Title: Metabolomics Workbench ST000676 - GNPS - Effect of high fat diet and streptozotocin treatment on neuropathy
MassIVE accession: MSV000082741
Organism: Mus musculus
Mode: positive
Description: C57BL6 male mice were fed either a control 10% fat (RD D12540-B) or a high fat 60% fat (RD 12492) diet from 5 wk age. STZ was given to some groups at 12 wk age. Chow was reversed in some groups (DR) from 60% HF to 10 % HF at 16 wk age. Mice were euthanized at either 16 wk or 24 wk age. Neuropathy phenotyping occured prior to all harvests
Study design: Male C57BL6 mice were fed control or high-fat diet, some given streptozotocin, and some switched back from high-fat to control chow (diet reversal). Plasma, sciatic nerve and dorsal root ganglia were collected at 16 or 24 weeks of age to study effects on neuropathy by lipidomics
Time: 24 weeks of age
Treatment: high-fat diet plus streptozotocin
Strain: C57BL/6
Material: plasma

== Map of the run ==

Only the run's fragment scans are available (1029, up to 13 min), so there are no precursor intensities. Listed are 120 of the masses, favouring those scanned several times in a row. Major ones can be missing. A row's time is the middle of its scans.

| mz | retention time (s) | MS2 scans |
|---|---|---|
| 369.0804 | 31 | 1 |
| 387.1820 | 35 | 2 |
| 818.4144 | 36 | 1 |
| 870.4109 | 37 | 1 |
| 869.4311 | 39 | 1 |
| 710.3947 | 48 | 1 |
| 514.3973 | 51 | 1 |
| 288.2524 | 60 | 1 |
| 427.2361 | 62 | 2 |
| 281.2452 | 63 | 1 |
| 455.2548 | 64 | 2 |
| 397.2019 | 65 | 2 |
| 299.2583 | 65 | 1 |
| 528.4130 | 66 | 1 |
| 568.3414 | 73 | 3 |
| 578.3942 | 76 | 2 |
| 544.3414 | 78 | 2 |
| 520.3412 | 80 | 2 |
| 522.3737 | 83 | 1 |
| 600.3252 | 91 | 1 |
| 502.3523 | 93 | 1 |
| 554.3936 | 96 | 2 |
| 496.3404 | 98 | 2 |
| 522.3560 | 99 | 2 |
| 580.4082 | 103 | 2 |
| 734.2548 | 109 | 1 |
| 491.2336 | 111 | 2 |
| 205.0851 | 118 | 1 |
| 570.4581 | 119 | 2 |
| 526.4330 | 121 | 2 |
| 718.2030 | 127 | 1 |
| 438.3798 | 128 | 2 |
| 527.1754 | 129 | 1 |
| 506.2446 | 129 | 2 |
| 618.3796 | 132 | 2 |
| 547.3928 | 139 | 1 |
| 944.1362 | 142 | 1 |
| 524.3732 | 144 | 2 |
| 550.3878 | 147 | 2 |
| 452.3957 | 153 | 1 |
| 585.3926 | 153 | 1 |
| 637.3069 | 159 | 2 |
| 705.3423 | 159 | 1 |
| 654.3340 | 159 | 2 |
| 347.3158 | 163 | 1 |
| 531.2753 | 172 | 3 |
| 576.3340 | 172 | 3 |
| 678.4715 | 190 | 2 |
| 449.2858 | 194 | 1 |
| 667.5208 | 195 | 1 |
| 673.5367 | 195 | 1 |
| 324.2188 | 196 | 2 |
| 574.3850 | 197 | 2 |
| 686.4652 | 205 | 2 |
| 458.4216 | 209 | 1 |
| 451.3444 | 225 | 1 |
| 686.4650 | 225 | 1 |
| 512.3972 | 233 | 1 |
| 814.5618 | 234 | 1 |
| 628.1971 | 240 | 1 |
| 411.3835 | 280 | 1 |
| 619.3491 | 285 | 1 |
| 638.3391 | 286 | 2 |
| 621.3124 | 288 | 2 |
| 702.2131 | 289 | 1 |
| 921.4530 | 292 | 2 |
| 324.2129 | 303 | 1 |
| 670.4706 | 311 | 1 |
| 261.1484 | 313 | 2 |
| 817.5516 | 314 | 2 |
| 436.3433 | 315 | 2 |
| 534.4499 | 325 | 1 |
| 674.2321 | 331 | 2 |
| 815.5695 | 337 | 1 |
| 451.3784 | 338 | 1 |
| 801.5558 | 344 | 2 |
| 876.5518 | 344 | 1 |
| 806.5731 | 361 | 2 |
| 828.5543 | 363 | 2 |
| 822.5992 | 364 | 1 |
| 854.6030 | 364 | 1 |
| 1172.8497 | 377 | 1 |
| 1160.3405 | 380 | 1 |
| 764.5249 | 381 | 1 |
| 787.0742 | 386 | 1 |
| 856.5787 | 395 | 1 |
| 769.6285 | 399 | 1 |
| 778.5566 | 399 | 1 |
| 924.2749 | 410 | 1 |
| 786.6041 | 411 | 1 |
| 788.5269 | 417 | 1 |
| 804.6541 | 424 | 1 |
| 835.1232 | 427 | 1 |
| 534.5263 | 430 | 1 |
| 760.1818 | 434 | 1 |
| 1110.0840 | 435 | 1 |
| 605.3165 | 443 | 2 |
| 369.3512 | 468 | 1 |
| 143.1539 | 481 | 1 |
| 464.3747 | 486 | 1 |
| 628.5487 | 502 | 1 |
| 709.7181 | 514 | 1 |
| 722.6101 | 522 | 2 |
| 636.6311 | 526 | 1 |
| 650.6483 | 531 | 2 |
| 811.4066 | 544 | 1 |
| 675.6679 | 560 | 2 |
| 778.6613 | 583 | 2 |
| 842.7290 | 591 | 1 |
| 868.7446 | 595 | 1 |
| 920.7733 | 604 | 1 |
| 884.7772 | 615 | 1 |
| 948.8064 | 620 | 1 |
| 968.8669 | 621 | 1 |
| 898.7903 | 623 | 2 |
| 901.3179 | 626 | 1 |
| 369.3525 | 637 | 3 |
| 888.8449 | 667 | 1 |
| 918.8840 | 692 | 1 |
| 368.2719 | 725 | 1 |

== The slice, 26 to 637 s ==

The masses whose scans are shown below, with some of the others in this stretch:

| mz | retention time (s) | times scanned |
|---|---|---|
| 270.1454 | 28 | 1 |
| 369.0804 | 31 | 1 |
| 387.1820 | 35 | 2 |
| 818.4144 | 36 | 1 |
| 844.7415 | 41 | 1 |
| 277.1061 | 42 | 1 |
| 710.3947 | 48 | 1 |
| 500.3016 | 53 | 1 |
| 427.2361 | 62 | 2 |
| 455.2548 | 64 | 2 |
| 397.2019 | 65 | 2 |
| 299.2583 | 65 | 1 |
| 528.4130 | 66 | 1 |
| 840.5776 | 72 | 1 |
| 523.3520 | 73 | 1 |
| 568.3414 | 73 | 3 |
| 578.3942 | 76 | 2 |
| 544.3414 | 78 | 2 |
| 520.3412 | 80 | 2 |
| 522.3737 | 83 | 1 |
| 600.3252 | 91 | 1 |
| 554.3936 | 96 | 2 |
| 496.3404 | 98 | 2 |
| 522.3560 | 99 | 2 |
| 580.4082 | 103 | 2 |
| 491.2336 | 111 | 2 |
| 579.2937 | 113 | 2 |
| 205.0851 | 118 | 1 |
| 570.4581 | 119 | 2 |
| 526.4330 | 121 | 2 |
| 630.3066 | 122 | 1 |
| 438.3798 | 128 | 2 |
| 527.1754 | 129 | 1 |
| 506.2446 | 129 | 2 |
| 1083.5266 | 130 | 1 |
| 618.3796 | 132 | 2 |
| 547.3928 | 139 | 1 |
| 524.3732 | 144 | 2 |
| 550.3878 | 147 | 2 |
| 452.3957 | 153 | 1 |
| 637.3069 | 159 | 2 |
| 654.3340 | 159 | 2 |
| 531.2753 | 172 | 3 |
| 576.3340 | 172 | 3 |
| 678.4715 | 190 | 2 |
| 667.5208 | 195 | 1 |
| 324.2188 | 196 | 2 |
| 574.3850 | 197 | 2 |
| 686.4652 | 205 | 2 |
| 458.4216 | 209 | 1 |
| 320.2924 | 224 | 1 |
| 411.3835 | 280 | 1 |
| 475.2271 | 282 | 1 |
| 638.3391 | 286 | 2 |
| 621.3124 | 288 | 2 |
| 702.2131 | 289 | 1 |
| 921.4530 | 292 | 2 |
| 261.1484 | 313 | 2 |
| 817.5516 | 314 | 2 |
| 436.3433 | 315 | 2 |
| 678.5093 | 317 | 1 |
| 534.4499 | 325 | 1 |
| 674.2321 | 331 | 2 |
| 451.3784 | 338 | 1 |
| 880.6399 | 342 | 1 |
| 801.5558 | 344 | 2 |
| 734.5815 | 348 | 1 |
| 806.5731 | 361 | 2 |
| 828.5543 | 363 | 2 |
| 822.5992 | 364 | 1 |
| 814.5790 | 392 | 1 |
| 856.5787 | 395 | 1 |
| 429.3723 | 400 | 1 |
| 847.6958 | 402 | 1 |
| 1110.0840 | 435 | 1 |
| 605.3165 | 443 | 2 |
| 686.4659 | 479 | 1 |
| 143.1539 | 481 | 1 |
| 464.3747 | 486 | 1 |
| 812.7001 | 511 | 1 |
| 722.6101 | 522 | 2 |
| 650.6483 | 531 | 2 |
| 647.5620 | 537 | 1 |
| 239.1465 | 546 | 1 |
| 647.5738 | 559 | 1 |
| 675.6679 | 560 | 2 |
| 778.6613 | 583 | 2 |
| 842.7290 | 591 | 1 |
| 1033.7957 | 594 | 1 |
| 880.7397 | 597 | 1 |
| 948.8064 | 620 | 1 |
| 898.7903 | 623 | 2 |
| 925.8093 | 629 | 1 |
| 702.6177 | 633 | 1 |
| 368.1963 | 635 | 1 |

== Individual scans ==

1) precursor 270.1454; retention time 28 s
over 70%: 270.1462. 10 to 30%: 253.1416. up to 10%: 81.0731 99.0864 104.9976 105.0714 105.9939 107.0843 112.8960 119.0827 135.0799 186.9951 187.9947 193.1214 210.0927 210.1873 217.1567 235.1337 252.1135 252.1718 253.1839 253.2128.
Small ions: 107.0843 C8H11+.

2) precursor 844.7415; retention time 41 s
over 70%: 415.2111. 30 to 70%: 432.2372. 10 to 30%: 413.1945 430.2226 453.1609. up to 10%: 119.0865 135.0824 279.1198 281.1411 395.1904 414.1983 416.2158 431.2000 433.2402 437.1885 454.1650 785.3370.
Best ion formula, uncertain: C53H98NO6+.

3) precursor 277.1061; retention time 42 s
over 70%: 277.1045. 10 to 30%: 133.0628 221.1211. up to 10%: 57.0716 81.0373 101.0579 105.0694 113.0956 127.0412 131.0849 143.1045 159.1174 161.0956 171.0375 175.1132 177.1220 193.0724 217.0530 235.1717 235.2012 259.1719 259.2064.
Best ion formula, uncertain: C15H17O5+. This scan alone may not settle the call.

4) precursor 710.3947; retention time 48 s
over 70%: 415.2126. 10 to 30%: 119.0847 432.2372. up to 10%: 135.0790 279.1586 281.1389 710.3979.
Tentative formulas, best first: C40H56NO10+, score 0.10. Small ions: 119.0847 C9H11+.

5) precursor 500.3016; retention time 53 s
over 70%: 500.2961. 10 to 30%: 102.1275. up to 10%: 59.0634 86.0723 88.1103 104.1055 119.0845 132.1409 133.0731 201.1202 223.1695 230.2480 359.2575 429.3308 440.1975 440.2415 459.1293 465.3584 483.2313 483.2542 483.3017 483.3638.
Small ions: 119.0845 C9H11+, 102.1275 C6H16N+.

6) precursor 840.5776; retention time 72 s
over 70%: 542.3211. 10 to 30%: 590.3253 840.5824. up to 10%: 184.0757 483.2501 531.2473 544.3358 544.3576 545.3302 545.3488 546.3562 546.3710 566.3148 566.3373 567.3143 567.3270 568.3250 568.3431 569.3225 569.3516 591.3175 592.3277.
Best ion formula, uncertain: C46H83NO10P+.
Fragment ions: 483.2501 C25H40O7P+; 542.3211 C28H49NO7P+; 568.3250 C26H51NO10P+

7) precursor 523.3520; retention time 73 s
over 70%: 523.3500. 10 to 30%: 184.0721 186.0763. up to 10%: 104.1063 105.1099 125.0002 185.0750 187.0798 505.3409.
Tentative formulas, best first: C25H52N2O7P+, score 0.82. If right, neutral C25H51N2O7P, [M+H]+. Assuming C25H52N2O7P+: assigned product ions: 505.3409 C25H50N2O6P+, 186.0763 C8H12NO4+, 184.0721 C5H15NO4P+, 125.0002 C2H6O4P+, 104.1063 C5H14NO+.

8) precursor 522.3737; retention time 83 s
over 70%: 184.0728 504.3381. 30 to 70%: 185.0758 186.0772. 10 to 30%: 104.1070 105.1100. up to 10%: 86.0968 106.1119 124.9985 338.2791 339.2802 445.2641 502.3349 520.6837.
Small ions: 104.1070 C5H14NO+, 86.0968 C5H12N+.

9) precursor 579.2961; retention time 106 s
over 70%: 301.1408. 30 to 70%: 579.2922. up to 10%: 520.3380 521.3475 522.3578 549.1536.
Ion formula C32H44NaO8+; adduct and structure open. This scan alone may not settle the call.

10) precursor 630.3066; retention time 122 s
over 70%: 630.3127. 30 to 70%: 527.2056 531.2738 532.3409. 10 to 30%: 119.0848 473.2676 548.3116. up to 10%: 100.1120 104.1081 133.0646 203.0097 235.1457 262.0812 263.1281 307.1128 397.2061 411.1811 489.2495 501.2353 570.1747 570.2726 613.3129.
Small ions: 119.0848 C9H11+, 100.1120 C6H14N+.

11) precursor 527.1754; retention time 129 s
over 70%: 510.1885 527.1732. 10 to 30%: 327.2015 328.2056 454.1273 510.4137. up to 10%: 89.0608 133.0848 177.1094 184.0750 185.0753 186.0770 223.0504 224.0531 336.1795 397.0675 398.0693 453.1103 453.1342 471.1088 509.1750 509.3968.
Best ion formula, uncertain: C23H38KO7P2+. Another ion of the same compound would help confirm this.

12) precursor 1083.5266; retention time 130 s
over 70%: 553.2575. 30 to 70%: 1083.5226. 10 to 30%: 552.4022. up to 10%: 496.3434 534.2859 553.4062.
Best ion formula, uncertain: C66H76NaO12+. Another ion of the same compound would help confirm this. Some main peaks are unassigned, so the spectrum may be mixed.

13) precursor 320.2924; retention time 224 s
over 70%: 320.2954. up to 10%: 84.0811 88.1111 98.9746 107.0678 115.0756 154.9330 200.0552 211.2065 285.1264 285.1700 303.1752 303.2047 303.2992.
Small ions: 115.0756 C6H11O2+, 88.1111 C5H14N+, 84.0811 C5H10N+.

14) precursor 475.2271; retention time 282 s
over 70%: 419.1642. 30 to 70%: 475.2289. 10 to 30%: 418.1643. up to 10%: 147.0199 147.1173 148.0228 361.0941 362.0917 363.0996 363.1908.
Tentative formulas, best first: C25H35N2O5S+, score 0.12.

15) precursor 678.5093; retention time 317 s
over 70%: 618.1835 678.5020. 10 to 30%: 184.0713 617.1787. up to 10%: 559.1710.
Ion formula C36H73NO8P+; adduct and structure open. Some main peaks are unassigned, so the spectrum may be mixed.

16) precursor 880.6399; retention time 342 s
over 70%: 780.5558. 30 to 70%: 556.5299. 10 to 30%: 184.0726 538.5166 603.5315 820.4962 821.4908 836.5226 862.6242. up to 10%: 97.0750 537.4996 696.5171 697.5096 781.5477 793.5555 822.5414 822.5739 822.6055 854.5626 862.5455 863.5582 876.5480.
Mass differences fit H2O to 862.6242, C12H20O10 to 556.5299. Small ions: 97.0750 C5H9N2+.

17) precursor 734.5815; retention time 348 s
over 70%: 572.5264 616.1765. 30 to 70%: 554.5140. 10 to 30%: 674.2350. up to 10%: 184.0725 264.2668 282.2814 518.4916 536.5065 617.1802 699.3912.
Mass differences fit C6H10O5 to 572.5264, C6H12O6 to 554.5140.

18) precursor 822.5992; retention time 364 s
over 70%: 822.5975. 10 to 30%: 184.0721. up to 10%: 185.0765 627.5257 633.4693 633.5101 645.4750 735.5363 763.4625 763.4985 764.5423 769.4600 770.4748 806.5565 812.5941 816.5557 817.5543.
Best ion formula, uncertain: C47H85NO8P+. This scan alone may not settle the call.
Fragment ions: 184.0721 C5H15NO4P+; 822.5975 precursor

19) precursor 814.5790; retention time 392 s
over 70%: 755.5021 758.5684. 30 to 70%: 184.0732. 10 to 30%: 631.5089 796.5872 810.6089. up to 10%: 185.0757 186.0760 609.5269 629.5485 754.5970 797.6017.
Best ion formula, uncertain: C46H82NNaO7P+. Another ion of the same compound would help confirm this.

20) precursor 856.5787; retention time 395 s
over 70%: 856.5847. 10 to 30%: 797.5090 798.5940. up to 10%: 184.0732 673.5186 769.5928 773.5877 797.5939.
Ion formula C48H84NNaO8P+; adduct and structure open.

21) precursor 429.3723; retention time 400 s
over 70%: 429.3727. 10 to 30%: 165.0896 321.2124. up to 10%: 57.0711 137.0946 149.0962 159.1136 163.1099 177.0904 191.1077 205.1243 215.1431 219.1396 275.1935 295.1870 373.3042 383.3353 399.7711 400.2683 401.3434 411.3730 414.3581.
Best ion formula, uncertain: C29H49O2+. This scan alone may not settle the call.

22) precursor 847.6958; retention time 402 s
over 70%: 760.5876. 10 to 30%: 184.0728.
Best ion formula, uncertain: C47H96N2O8P+. This scan alone may not settle the call.

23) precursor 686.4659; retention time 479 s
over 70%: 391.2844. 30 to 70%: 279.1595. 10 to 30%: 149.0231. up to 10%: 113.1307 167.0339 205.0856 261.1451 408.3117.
Best ion formula, uncertain: C40H64NO8+. Another ion of the same compound would help confirm this.
Fragment ions: 149.0231 C8H5O3+; 167.0339 C8H7O4+; 205.0856 C12H13O3+; 279.1595 C16H23O4+; 391.2844 C24H39O4+

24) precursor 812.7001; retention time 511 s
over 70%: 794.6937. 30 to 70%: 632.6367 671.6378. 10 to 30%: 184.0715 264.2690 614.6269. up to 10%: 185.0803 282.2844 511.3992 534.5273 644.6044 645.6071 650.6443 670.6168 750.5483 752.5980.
Ion formula C48H94NO8+; adduct and structure open. This scan alone may not settle the call.

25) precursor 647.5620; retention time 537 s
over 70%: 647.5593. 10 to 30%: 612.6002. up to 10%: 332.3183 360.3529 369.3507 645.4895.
Best ion formula, uncertain: C39H76NaO5+.

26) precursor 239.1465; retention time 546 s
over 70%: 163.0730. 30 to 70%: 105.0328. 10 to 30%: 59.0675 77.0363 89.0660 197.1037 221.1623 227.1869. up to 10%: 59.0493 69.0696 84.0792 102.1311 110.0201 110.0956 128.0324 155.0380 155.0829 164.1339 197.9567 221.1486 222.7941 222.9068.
Small ions: 69.0696 C5H9+, 59.0493 C3H7O+.

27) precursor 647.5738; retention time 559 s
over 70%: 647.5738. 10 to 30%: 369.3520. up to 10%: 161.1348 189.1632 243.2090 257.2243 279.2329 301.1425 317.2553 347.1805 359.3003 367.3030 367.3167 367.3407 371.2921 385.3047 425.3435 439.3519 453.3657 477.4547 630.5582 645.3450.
Probably CE 18:3, C45H74O2, as [M+H]+. This scan alone may not settle the call.
Fragment ions: 189.1632 C14H21+; 243.2090 C18H27+; 257.2243 C19H29+; 369.3520 C27H45+; 371.2921 C25H39O2+; 647.5738 precursor

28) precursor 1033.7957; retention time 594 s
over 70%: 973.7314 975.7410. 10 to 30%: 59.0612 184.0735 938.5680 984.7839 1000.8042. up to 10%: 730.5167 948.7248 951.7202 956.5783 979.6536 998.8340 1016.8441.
Best ion formula, uncertain: C67H105N2O6+. Another ion of the same compound would help confirm this.
Fragment ions: 730.5167 C50H68NO3+; 948.7248 C66H94NO3+; 973.7314 C64H97N2O5+ loss of C3H8O; 975.7410 C65H99O6+ loss of C2H6N2

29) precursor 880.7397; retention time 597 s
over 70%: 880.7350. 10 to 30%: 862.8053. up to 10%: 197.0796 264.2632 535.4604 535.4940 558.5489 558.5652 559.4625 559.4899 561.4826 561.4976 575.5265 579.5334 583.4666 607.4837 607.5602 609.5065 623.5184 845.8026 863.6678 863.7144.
Best ion formula, uncertain: C56H98NO6+.

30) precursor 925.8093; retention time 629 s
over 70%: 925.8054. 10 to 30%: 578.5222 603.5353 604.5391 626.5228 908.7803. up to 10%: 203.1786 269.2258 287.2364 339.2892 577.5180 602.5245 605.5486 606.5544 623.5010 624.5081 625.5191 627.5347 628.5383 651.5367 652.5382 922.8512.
Ion formula C59H106NO6+; adduct and structure open. What was isolated is the M+1 isotope of that ion.

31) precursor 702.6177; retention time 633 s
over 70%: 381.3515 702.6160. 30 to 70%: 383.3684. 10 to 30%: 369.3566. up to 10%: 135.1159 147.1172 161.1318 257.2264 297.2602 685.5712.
[M+NH4]+ of C48H76O2; probably SE 28:2/20:4, CCC=CCC=CCC=CCC=CCCCCCCC(=O)OC1CCC2(C)C(=CCC3C2CCC2(C)C(C(C)C=CC(C)C(C)C)CCC32)C1 or a near isomer. Class: Steroids and steroid derivatives.
Fragment ions: 381.3515 C28H45+; 702.6160 precursor

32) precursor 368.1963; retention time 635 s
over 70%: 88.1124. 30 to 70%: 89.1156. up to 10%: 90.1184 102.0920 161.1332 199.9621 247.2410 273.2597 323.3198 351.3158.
Small ions: 102.0920 C5H12NO+, 88.1124 C5H14N+.

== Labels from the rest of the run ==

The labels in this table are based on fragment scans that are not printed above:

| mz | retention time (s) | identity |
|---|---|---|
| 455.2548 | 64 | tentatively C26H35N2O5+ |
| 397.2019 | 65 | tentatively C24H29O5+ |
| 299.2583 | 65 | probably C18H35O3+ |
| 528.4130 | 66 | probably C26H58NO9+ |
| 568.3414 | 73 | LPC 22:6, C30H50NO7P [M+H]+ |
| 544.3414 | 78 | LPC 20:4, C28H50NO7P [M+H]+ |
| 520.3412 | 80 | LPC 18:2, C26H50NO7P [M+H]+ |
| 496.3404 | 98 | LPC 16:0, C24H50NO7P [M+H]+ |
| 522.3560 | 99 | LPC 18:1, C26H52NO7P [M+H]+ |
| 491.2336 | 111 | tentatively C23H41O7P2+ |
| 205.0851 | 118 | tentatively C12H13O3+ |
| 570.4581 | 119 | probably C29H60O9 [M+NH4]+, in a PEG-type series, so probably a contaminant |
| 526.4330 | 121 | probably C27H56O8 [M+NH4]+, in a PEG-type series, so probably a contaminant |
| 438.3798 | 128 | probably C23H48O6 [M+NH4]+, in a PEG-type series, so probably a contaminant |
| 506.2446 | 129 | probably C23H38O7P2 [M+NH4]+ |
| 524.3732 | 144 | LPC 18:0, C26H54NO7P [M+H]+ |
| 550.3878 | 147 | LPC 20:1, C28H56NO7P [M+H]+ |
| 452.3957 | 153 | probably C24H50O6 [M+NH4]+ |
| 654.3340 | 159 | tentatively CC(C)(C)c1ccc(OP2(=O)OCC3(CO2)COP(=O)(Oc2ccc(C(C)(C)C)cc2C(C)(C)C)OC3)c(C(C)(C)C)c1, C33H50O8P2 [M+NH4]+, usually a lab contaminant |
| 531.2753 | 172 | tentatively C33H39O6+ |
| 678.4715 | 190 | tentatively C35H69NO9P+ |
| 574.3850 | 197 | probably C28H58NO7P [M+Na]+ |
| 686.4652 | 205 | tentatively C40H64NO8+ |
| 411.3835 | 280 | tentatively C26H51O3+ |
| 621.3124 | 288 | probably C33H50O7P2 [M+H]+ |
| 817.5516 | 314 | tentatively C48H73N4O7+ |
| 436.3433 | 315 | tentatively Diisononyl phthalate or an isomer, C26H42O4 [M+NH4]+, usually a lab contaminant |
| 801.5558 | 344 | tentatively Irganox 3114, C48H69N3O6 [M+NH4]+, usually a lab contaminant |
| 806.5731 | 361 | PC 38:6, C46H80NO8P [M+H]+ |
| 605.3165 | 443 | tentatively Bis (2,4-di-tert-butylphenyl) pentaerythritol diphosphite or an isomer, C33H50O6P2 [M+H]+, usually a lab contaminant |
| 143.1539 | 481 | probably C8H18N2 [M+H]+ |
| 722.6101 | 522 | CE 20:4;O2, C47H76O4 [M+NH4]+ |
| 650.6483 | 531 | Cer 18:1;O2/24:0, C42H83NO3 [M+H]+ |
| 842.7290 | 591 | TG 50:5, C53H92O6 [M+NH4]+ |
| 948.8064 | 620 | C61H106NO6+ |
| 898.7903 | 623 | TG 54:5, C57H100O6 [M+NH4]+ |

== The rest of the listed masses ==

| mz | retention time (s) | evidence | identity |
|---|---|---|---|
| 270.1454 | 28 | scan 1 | unknown |
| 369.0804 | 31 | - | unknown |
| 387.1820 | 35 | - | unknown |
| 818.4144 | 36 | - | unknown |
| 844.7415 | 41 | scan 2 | tentatively C53H98NO6+ |
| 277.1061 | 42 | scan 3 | tentatively C15H17O5+ |
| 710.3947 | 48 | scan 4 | unknown |
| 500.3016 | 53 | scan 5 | unknown |
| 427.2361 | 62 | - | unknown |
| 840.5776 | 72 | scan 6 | tentatively C46H83NO10P+ |
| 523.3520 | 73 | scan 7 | unknown |
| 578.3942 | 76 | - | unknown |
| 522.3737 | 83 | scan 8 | unknown |
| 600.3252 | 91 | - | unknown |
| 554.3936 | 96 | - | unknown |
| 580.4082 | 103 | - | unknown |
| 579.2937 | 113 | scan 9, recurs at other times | probably C32H44NaO8+ (perhaps background, or a peak's tail) |
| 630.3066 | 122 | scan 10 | unknown |
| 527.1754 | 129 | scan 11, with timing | probably [M+K]+ of the molecule that gives 506.2446 (C23H38O7P2) |
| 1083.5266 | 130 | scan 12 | tentatively C66H76NaO12+ (the spectrum may be mixed) |
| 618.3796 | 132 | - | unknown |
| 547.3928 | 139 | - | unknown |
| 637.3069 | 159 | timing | probably [M+H]+ of the molecule that gives 654.3340 (C33H50O8P2), usually a lab contaminant |
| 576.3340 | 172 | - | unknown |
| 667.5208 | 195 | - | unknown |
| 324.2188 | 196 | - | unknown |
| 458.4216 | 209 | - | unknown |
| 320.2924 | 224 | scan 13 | unknown |
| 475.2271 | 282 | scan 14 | unknown |
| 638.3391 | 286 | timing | probably [M+NH4]+ of the molecule that gives 621.3124 (C33H50O7P2) |
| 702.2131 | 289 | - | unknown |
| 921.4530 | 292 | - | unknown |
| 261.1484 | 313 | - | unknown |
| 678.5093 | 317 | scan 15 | probably C36H73NO8P+ (the spectrum may be mixed) |
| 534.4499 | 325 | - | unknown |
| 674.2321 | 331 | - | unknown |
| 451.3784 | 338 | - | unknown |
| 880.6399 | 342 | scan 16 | unknown |
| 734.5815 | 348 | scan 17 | unknown |
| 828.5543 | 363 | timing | probably [M+Na]+ of the molecule that gives 806.5731 (PC 38:6) |
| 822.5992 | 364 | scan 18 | tentatively C47H85NO8P+ |
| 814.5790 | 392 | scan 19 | tentatively C46H82NNaO7P+ |
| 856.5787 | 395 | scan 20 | probably C48H84NNaO8P+ |
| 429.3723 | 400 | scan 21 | tentatively C29H49O2+ |
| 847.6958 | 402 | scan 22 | tentatively C47H96N2O8P+ |
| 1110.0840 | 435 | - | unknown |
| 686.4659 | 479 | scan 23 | tentatively C40H64NO8+ |
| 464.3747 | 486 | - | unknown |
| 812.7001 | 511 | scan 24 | probably C48H94NO8+ |
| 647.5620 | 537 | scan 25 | tentatively C39H76NaO5+ |
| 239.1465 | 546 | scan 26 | unknown |
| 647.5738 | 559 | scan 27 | likely CE 18:3, C45H74O2 [M+H]+ |
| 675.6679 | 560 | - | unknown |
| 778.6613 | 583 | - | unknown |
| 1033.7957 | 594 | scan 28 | tentatively C67H105N2O6+ |
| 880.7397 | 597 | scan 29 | tentatively C56H98NO6+ |
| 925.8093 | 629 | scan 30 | perhaps an isotope peak of C59H106NO6+ |
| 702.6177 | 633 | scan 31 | likely SE 28:2/20:4 or an isomer, C48H76O2 [M+NH4]+ |
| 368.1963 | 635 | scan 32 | unknown |

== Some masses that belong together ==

- At 129 s, 2 masses probably come from one molecule, C23H38O7P2: 506.2446 [M+NH4]+ and 527.1754 [M+K]+.
- At 159 s, 2 masses probably come from one molecule, tentatively CC(C)(C)c1ccc(OP2(=O)OCC3(CO2)COP(=O)(Oc2ccc(C(C)(C)C)cc2C(C)(C)C)OC3)c(C(C)(C)C)c1 (C33H50O8P2), usually a lab contaminant: 654.3340 [M+NH4]+ and 637.3069 [M+H]+.
- At 288 s, 2 masses probably come from one molecule, C33H50O7P2: 621.3124 [M+H]+ and 638.3391 [M+NH4]+.
- At 361 s, 2 masses probably come from one molecule, PC 38:6 (C46H80NO8P): 806.5731 [M+H]+ and 828.5543 [M+Na]+.